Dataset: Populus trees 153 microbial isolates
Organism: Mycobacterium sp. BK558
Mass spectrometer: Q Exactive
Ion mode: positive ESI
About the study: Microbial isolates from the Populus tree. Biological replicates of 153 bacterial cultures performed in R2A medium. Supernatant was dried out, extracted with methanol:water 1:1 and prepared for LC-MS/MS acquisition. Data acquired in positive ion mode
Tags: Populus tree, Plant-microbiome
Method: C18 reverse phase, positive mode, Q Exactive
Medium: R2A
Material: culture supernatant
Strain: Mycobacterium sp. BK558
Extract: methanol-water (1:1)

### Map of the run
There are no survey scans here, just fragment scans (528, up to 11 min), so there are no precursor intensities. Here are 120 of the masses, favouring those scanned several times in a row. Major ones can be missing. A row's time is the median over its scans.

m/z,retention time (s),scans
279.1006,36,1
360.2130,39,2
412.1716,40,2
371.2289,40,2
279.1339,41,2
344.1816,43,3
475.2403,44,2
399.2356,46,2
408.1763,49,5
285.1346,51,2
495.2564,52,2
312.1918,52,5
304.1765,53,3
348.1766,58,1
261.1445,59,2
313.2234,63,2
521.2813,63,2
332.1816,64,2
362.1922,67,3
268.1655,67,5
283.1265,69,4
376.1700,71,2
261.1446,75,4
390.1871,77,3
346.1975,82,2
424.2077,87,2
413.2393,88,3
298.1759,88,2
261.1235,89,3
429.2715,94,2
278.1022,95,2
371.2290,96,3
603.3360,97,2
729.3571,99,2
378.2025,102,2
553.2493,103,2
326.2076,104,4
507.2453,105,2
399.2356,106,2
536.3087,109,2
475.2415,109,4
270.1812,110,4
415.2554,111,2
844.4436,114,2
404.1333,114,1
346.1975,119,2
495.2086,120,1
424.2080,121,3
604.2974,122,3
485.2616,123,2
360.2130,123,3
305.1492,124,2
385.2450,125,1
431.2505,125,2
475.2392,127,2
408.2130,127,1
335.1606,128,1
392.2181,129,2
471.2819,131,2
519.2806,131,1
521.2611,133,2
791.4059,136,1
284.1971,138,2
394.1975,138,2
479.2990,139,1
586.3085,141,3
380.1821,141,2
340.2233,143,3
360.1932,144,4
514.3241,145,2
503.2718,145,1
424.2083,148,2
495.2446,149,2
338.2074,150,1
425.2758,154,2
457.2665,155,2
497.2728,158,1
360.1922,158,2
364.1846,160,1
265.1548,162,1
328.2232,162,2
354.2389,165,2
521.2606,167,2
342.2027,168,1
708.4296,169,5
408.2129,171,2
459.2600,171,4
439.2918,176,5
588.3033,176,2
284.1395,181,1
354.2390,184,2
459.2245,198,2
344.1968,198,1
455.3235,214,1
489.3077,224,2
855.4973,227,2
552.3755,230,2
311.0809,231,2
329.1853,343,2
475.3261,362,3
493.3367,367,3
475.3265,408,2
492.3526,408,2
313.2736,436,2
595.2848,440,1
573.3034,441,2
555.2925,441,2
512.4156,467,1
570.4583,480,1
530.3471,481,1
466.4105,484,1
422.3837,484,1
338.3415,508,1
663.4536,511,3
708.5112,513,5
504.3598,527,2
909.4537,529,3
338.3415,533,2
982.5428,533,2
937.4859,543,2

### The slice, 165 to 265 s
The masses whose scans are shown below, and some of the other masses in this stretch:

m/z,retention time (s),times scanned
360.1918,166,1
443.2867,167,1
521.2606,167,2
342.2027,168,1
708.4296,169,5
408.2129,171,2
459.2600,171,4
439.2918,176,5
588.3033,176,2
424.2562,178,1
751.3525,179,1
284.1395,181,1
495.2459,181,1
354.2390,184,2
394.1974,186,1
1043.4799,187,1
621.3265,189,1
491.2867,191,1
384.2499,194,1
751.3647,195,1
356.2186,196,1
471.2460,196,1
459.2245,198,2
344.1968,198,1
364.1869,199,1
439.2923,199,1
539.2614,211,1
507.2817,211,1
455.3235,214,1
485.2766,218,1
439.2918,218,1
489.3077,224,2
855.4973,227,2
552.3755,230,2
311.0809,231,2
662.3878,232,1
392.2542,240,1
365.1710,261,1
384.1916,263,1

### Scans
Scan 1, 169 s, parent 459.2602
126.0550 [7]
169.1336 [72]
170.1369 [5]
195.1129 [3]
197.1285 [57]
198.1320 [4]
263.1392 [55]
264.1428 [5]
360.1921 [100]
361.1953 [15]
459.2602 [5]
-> Likely formula C24H34N4O5 ([M+H]+, ion C24H35N4O5+).
Peak assignments: m/z 459.2602 C24H35N4O5+ (precursor); m/z 360.1921 C19H26N3O4+ loss of C5H9NO; m/z 263.1392 C14H19N2O3+; m/z 197.1285 C10H17N2O2+; m/z 169.1336 C9H17N2O+; m/z 126.0550 C6H8NO2+
Structure candidates for C24H34N4O5 [M+H]+, most likely first: CC(C)C(N)C(=O)N1CCCC1C(=O)N1CCCC1C(=O)NC(Cc1ccccc1)C(=O)O (in silico), p=0.23; something else, p=0.77

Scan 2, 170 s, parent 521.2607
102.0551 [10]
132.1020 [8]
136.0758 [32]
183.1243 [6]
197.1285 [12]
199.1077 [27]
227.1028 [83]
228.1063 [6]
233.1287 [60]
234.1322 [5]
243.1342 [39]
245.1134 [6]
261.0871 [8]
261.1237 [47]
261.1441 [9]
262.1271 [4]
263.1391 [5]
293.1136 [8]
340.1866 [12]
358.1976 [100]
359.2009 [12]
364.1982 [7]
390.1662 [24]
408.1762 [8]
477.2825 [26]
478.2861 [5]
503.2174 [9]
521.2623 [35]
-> Likely formula C25H36N4O8 ([M+H]+, ion C25H37N4O8+).
Peak assignments: m/z 521.2623 C25H37N4O8+ (precursor); m/z 408.1762 C19H26N3O7+; m/z 390.1662 C19H24N3O6+; m/z 364.1982 C16H30NO8+; m/z 358.1976 C16H28N3O6+; m/z 340.1866 C16H26N3O5+; m/z 293.1136 C14H17N2O5+; m/z 263.1391 C14H19N2O3+; m/z 261.1441 C11H21N2O5+; m/z 261.1237 C14H17N2O3+; m/z 261.0871 C13H13N2O4+; m/z 245.1134 C10H17N2O5+; m/z 243.1342 C11H19N2O4+; m/z 233.1287 C13H17N2O2+; m/z 227.1028 C10H15N2O4+; m/z 199.1077 C9H15N2O3+; m/z 197.1285 C10H17N2O2+; m/z 183.1243 C8H15N4O+; m/z 136.0758 C8H10NO+; m/z 132.1020 C6H14NO2+; m/z 102.0551 C4H8NO2+

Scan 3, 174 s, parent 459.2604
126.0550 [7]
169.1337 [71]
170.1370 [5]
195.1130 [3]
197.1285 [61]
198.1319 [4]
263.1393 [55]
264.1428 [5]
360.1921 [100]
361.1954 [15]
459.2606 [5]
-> Likely formula C24H34N4O5 ([M+H]+, ion C24H35N4O5+). Class: Polypeptides.
Peak assignments: m/z 459.2606 C24H35N4O5+ (precursor); m/z 360.1921 C19H26N3O4+ loss of C5H9NO; m/z 263.1393 C14H19N2O3+; m/z 197.1285 C10H17N2O2+; m/z 169.1337 C9H17N2O+; m/z 126.0550 C6H8NO2+
Structure candidates for C24H34N4O5 [M+H]+, most likely first: CC(C)C(N)C(=O)N1CCCC1C(=O)N1CCCC1C(=O)NC(Cc1ccccc1)C(=O)O (in silico), p=0.23; something else, p=0.77

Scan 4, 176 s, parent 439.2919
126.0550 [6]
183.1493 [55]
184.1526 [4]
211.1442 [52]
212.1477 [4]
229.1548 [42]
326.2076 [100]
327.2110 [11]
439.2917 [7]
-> Likely formula C22H38N4O5 ([M+H]+, ion C22H39N4O5+).
Peak assignments: m/z 439.2917 C22H39N4O5+ (precursor); m/z 326.2076 C16H28N3O4+; m/z 229.1548 C11H21N2O3+; m/z 211.1442 C11H19N2O2+; m/z 183.1493 C10H19N2O+; m/z 126.0550 C6H8NO2+
Structure candidates for C22H38N4O5 [M+H]+, most likely first: CC(C)CC(N)C(=O)N1CCCC1C(=O)N1CCCC1C(=O)NC(CC(C)C)C(=O)O, p=0.09; CCC(C)C(N)C(=O)N1CCCC1C(=O)N1CCCC1C(=O)NC(CC(C)C)C(=O)O (in silico), p=0.07; CCC(C)C(NC(=O)C1CCCN1C(=O)C1CCCN1C(=O)C(N)CC(C)C)C(=O)O (in silico), p=0.04; CCC(C)C(N)C(=O)N1CCCC1C(=O)N1CCCC1C(=O)NC(C(=O)O)C(C)CC (in silico), p=0.04; something else, p=0.76

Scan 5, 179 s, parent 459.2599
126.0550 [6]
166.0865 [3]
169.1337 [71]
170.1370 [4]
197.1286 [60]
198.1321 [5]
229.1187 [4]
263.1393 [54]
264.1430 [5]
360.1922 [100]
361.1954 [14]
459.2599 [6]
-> Likely formula C24H34N4O5 ([M+H]+, ion C24H35N4O5+).
Peak assignments: m/z 459.2599 C24H35N4O5+ (precursor); m/z 360.1922 C19H26N3O4+ loss of C5H9NO; m/z 263.1393 C14H19N2O3+; m/z 197.1286 C10H17N2O2+; m/z 169.1337 C9H17N2O+; m/z 126.0550 C6H8NO2+
Structure candidates for C24H34N4O5 [M+H]+, most likely first: CC(C)C(N)C(=O)N1CCCC1C(=O)N1CCCC1C(=O)NC(Cc1ccccc1)C(=O)O (in silico), p=0.23; something else, p=0.77

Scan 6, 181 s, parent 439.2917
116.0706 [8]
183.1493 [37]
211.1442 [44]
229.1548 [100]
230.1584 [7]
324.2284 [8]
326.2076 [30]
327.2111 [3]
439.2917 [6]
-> Likely formula C22H38N4O5 ([M+H]+, ion C22H39N4O5+). Class: Polypeptides.
Peak assignments: m/z 439.2917 C22H39N4O5+ (precursor); m/z 326.2076 C16H28N3O4+; m/z 324.2284 C17H30N3O3+; m/z 229.1548 C11H21N2O3+; m/z 211.1442 C11H19N2O2+; m/z 183.1493 C10H19N2O+; m/z 116.0706 C5H10NO2+
Structure candidates for C22H38N4O5 [M+H]+, most likely first: CC(C)CC(N)C(=O)N1CCCC1C(=O)N1CCCC1C(=O)NC(CC(C)C)C(=O)O, p=0.09; CCC(C)C(N)C(=O)N1CCCC1C(=O)N1CCCC1C(=O)NC(CC(C)C)C(=O)O (in silico), p=0.07; CCC(C)C(NC(=O)C1CCCN1C(=O)C1CCCN1C(=O)C(N)CC(C)C)C(=O)O (in silico), p=0.04; CCC(C)C(N)C(=O)N1CCCC1C(=O)N1CCCC1C(=O)NC(C(=O)O)C(C)CC (in silico), p=0.04; something else, p=0.76

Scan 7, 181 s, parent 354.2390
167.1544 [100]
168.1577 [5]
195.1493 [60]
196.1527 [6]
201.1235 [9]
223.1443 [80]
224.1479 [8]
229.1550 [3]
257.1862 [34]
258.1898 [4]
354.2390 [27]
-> Likely formula C18H31N3O4 ([M+H]+, ion C18H32N3O4+).
Peak assignments: m/z 354.2390 C18H32N3O4+ (precursor); m/z 257.1862 C13H25N2O3+ loss of C5H7NO; m/z 223.1443 C12H19N2O2+; m/z 201.1235 C9H17N2O3+; m/z 195.1493 C11H19N2O+; m/z 167.1544 C10H19N2+

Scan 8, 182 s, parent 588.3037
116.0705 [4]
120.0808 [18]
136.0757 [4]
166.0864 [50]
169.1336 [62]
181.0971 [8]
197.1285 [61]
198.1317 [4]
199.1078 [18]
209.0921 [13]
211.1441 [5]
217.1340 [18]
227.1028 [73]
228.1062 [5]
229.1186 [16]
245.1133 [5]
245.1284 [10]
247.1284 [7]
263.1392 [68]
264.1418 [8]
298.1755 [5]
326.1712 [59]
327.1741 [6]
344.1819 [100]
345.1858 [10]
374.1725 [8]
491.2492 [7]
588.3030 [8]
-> Likely formula C29H41N5O8 ([M+H]+, ion C29H42N5O8+).
Peak assignments: m/z 588.3030 C29H42N5O8+ (precursor); m/z 491.2492 C24H35N4O7+ loss of C5H7NO; m/z 344.1819 C15H26N3O6+; m/z 326.1712 C15H24N3O5+; m/z 298.1755 C14H24N3O4+; m/z 263.1392 C14H19N2O3+; m/z 247.1284 C10H19N2O5+; m/z 245.1284 C14H17N2O2+; m/z 245.1133 C10H17N2O5+; m/z 229.1186 C10H17N2O4+; m/z 227.1028 C10H15N2O4+; m/z 217.1340 C13H17N2O+; m/z 211.1441 C11H19N2O2+; m/z 209.0921 C10H13N2O3+; m/z 199.1078 C9H15N2O3+; m/z 197.1285 C10H17N2O2+; m/z 181.0971 C9H13N2O2+; m/z 169.1336 C9H17N2O+; m/z 166.0864 C9H12NO2+; m/z 120.0808 C8H10N+; m/z 116.0705 C5H10NO2+

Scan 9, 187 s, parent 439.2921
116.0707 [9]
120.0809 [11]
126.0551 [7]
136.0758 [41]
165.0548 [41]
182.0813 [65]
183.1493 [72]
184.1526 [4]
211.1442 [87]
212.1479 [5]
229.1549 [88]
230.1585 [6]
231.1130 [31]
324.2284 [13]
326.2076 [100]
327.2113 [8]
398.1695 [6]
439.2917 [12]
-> Likely formula C22H38N4O5 ([M+H]+, ion C22H39N4O5+). Class: Polypeptides.
Peak assignments: m/z 439.2917 C22H39N4O5+ (precursor); m/z 326.2076 C16H28N3O4+; m/z 324.2284 C17H30N3O3+; m/z 231.1130 C13H15N2O2+; m/z 229.1549 C11H21N2O3+; m/z 211.1442 C11H19N2O2+; m/z 183.1493 C10H19N2O+; m/z 182.0813 C9H12NO3+; m/z 165.0548 C9H9O3+; m/z 136.0758 C8H10NO+; m/z 126.0551 C6H8NO2+; m/z 120.0809 C8H10N+; m/z 116.0707 C5H10NO2+
Structure candidates for C22H38N4O5 [M+H]+, most likely first: CC(C)CC(N)C(=O)N1CCCC1C(=O)N1CCCC1C(=O)NC(CC(C)C)C(=O)O, p=0.09; CCC(C)C(N)C(=O)N1CCCC1C(=O)N1CCCC1C(=O)NC(CC(C)C)C(=O)O (in silico), p=0.07; CCC(C)C(NC(=O)C1CCCN1C(=O)C1CCCN1C(=O)C(N)CC(C)C)C(=O)O (in silico), p=0.04; CCC(C)C(N)C(=O)N1CCCC1C(=O)N1CCCC1C(=O)NC(C(=O)O)C(C)CC (in silico), p=0.04; something else, p=0.76

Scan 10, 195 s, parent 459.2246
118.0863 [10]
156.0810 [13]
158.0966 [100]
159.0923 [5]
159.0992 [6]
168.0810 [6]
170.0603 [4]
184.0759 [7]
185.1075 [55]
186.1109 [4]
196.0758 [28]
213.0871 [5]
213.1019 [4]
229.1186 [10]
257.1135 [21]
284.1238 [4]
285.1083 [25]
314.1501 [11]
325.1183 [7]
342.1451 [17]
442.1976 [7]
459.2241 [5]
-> Likely formula C23H30N4O6 ([M+H]+, ion C23H31N4O6+).
Peak assignments: m/z 459.2241 C23H31N4O6+ (precursor); m/z 442.1976 C23H28N3O6+ loss of NH3; m/z 342.1451 C18H20N3O4+; m/z 325.1183 C18H17N2O4+; m/z 314.1501 C17H20N3O3+; m/z 285.1083 C12H17N2O6+; m/z 257.1135 C11H17N2O5+; m/z 229.1186 C10H17N2O4+; m/z 213.0871 C9H13N2O4+; m/z 196.0758 C13H10NO+; m/z 185.1075 C12H13N2+; m/z 184.0759 C12H10NO+; m/z 168.0810 C12H10N+; m/z 159.0923 C10H11N2+; m/z 158.0966 C11H12N+; m/z 156.0810 C11H10N+; m/z 118.0863 C5H12NO2+

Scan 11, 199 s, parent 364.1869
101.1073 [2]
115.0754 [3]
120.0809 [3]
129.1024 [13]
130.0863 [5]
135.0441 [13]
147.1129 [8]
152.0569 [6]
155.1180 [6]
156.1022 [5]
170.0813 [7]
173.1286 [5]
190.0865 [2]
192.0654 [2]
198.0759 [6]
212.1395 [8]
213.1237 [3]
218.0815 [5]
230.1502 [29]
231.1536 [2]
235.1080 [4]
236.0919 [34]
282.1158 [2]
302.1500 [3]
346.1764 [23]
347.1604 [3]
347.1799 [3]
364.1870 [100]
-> Ion formula C18H26N3O5+; adduct and structure open.
Peak assignments: m/z 364.1870 C18H26N3O5+ (precursor); m/z 347.1604 C18H23N2O5+ loss of NH3; m/z 346.1764 C18H24N3O4+ loss of H2O; m/z 302.1500 C16H20N3O3+ loss of C2H6O2; m/z 236.0919 C12H14NO4+; m/z 235.1080 C12H15N2O3+; m/z 230.1502 C10H20N3O3+; m/z 218.0815 C12H12NO3+; m/z 213.1237 C10H17N2O3+; m/z 212.1395 C10H18N3O2+; m/z 198.0759 C9H12NO4+; m/z 192.0654 C10H10NO3+; m/z 190.0865 C11H12NO2+; m/z 173.1286 C8H17N2O2+; m/z 170.0813 C8H12NO3+; m/z 156.1022 C8H14NO2+; m/z 155.1180 C8H15N2O+; m/z 147.1129 C6H15N2O2+; m/z 135.0441 C8H7O2+; m/z 130.0863 C6H12NO2+; m/z 120.0809 C8H10N+; m/z 115.0754 C6H11O2+; m/z 101.1073 C5H13N2+

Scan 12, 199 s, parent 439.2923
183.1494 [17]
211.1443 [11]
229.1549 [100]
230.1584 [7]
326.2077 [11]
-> Likely formula C22H38N4O5 ([M+H]+, ion C22H39N4O5+).
Peak assignments: m/z 326.2077 C16H28N3O4+; m/z 229.1549 C11H21N2O3+; m/z 211.1443 C11H19N2O2+; m/z 183.1494 C10H19N2O+
Structure candidates for C22H38N4O5 [M+H]+, most likely first: CC(C)CC(N)C(=O)N1CCCC1C(=O)N1CCCC1C(=O)NC(CC(C)C)C(=O)O, p=0.13; CCC(C)C(N)C(=O)N1CCCC1C(=O)N1CCCC1C(=O)NC(CC(C)C)C(=O)O (in silico), p=0.06; CCC(C)C(N)C(=O)N1CCCC1C(=O)N1CCCC1C(=O)NC(C(=O)O)C(C)CC (in silico), p=0.05; CCC(C)C(NC(=O)C1CCCN1C(=O)C1CCCN1C(=O)C(N)CC(C)C)C(=O)O (in silico), p=0.04; something else, p=0.72

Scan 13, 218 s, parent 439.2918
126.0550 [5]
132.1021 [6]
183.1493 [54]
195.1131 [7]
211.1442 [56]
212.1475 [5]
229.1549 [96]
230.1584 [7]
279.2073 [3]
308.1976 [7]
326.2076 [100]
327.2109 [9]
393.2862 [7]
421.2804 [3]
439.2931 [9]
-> Likely formula C22H38N4O5 ([M+H]+, ion C22H39N4O5+). Class: Polypeptides.
Peak assignments: m/z 439.2931 C22H39N4O5+ (precursor); m/z 393.2862 C21H37N4O3+ loss of CH2O2; m/z 326.2076 C16H28N3O4+; m/z 308.1976 C16H26N3O3+; m/z 229.1549 C11H21N2O3+; m/z 211.1442 C11H19N2O2+; m/z 195.1131 C10H15N2O2+; m/z 183.1493 C10H19N2O+; m/z 132.1021 C6H14NO2+; m/z 126.0550 C6H8NO2+
Structure candidates for C22H38N4O5 [M+H]+, most likely first: CC(C)CC(N)C(=O)N1CCCC1C(=O)N1CCCC1C(=O)NC(CC(C)C)C(=O)O, p=0.09; CCC(C)C(N)C(=O)N1CCCC1C(=O)N1CCCC1C(=O)NC(CC(C)C)C(=O)O (in silico), p=0.07; CCC(C)C(NC(=O)C1CCCN1C(=O)C1CCCN1C(=O)C(N)CC(C)C)C(=O)O (in silico), p=0.04; CCC(C)C(N)C(=O)N1CCCC1C(=O)N1CCCC1C(=O)NC(C(=O)O)C(C)CC (in silico), p=0.04; something else, p=0.76

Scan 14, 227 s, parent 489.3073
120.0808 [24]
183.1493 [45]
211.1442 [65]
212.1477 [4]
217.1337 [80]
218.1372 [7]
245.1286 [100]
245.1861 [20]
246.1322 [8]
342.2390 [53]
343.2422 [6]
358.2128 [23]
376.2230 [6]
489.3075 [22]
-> Likely formula C26H40N4O5 ([M+H]+, ion C26H41N4O5+). Class: Polypeptides.
Peak assignments: m/z 489.3075 C26H41N4O5+ (precursor); m/z 376.2230 C20H30N3O4+; m/z 358.2128 C20H28N3O3+; m/z 342.2390 C17H32N3O4+; m/z 245.1861 C12H25N2O3+; m/z 245.1286 C14H17N2O2+; m/z 217.1337 C13H17N2O+; m/z 211.1442 C11H19N2O2+; m/z 183.1493 C10H19N2O+; m/z 120.0808 C8H10N+

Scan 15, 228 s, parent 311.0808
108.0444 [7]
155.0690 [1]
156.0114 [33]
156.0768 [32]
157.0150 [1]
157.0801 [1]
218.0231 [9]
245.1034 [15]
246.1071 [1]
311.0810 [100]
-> [M+H]+ of Sulfadimethoxine (C12H14N4O4S); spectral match. c1(S(=O)(=O)Nc2cc(OC)nc(OC)n2)ccc(N)cc1.
Peak assignments: m/z 311.0810 C12H15N4O4S+ (precursor); m/z 245.1034 C12H13N4O2+ loss of H2O2S; m/z 218.0231 C6H8N3O4S+ loss of C6H7N; m/z 156.0768 C6H10N3O2+; m/z 156.0114 C6H6NO2S+; m/z 108.0444 C6H6NO+

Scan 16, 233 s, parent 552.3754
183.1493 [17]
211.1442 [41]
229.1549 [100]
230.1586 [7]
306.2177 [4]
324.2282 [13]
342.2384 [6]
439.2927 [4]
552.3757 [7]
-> Likely formula C28H49N5O6 ([M+H]+, ion C28H50N5O6+).
Peak assignments: m/z 552.3757 C28H50N5O6+ (precursor); m/z 342.2384 C17H32N3O4+; m/z 324.2282 C17H30N3O3+; m/z 229.1549 C11H21N2O3+; m/z 211.1442 C11H19N2O2+; m/z 183.1493 C10H19N2O+
Structure candidates for C28H49N5O6 [M+H]+, most likely first: CC(C)CC(N)C(=O)N1CCCC1C(=O)NC(CC(C)C)C(=O)N1CCCC1C(=O)NC(CC(C)C)C(=O)O, p=0.33; CCC(C)C(N)C(=O)N1CCCC1C(=O)NC(C(=O)N1CCCC1C(=O)NC(C(=O)O)C(C)CC)C(C)CC (in silico), p=0.10; something else, p=0.57

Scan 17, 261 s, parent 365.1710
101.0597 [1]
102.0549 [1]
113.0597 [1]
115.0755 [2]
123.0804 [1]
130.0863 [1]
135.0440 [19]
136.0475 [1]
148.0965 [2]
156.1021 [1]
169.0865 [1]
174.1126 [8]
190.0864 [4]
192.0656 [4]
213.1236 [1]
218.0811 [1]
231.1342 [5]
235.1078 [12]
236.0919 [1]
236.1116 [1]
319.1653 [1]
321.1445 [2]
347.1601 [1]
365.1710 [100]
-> Likely formula C18H24N2O6 ([M+H]+, ion C18H25N2O6+).
Peak assignments: m/z 365.1710 C18H25N2O6+ (precursor); m/z 321.1445 C16H21N2O5+ loss of C2H4O; m/z 319.1653 C17H23N2O4+ loss of CH2O2; m/z 236.0919 C12H14NO4+; m/z 235.1078 C12H15N2O3+; m/z 231.1342 C10H19N2O4+; m/z 218.0811 C12H12NO3+; m/z 213.1236 C10H17N2O3+; m/z 192.0656 C10H10NO3+; m/z 190.0864 C11H12NO2+; m/z 174.1126 C8H16NO3+; m/z 148.0965 C6H14NO3+; m/z 135.0440 C8H7O2+; m/z 130.0863 C6H12NO2+; m/z 123.0804 C8H11O+; m/z 115.0755 C6H11O2+; m/z 113.0597 C6H9O2+; m/z 102.0549 C4H8NO2+; m/z 101.0597 C5H9O2+

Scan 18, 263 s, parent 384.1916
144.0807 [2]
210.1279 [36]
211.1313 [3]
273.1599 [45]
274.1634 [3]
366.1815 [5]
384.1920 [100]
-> Ion formula C21H26N3O4+; adduct and structure open.
Peak assignments: m/z 384.1920 C21H26N3O4+ (precursor); m/z 366.1815 C21H24N3O3+ loss of H2O; m/z 273.1599 C16H21N2O2+; m/z 210.1279 C15H16N+

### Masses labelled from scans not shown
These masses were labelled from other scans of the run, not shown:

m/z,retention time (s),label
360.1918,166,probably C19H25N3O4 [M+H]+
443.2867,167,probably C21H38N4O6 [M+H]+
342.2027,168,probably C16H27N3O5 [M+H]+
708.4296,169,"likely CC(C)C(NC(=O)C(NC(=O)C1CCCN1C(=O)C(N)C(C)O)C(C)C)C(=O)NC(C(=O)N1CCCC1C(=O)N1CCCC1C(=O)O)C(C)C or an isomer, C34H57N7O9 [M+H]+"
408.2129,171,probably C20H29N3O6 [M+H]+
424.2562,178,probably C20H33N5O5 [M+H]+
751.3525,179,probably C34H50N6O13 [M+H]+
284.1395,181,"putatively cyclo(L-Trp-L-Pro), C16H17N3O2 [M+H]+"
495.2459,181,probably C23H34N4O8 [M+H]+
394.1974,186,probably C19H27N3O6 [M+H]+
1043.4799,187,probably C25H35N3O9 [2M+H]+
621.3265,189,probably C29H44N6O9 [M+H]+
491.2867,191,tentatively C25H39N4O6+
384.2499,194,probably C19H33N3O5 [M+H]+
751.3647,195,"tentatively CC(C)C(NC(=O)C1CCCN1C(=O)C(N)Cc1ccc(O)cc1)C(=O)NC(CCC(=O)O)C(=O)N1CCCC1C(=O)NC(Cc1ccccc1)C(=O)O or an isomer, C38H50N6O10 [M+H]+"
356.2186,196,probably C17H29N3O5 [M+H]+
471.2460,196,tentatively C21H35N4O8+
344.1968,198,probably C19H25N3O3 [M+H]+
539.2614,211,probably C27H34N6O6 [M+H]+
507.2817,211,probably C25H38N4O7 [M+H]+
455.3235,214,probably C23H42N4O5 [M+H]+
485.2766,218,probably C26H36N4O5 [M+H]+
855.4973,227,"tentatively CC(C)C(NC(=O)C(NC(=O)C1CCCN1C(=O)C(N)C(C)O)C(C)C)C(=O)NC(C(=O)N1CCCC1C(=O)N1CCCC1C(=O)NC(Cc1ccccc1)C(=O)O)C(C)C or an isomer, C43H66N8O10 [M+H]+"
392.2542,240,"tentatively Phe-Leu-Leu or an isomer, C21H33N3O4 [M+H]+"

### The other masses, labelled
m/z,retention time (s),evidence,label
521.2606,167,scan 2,probably C25H36N4O8 [M+H]+
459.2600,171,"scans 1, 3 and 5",probably C24H34N4O5 [M+H]+
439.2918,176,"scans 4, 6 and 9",probably C22H38N4O5 [M+H]+
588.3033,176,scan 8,probably C29H41N5O8 [M+H]+
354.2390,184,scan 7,probably C18H31N3O4 [M+H]+
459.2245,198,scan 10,probably C23H30N4O6 [M+H]+
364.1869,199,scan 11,C18H26N3O5+
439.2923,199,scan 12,probably C22H38N4O5 [M+H]+
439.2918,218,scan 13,probably C22H38N4O5 [M+H]+
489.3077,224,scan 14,probably C26H40N4O5 [M+H]+
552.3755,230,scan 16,probably C28H49N5O6 [M+H]+
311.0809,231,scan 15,"putatively Sulfadimethoxine, C12H14N4O4S [M+H]+, often an added standard"
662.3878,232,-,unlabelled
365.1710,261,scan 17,probably C18H24N2O6 [M+H]+
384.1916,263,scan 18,C21H26N3O4+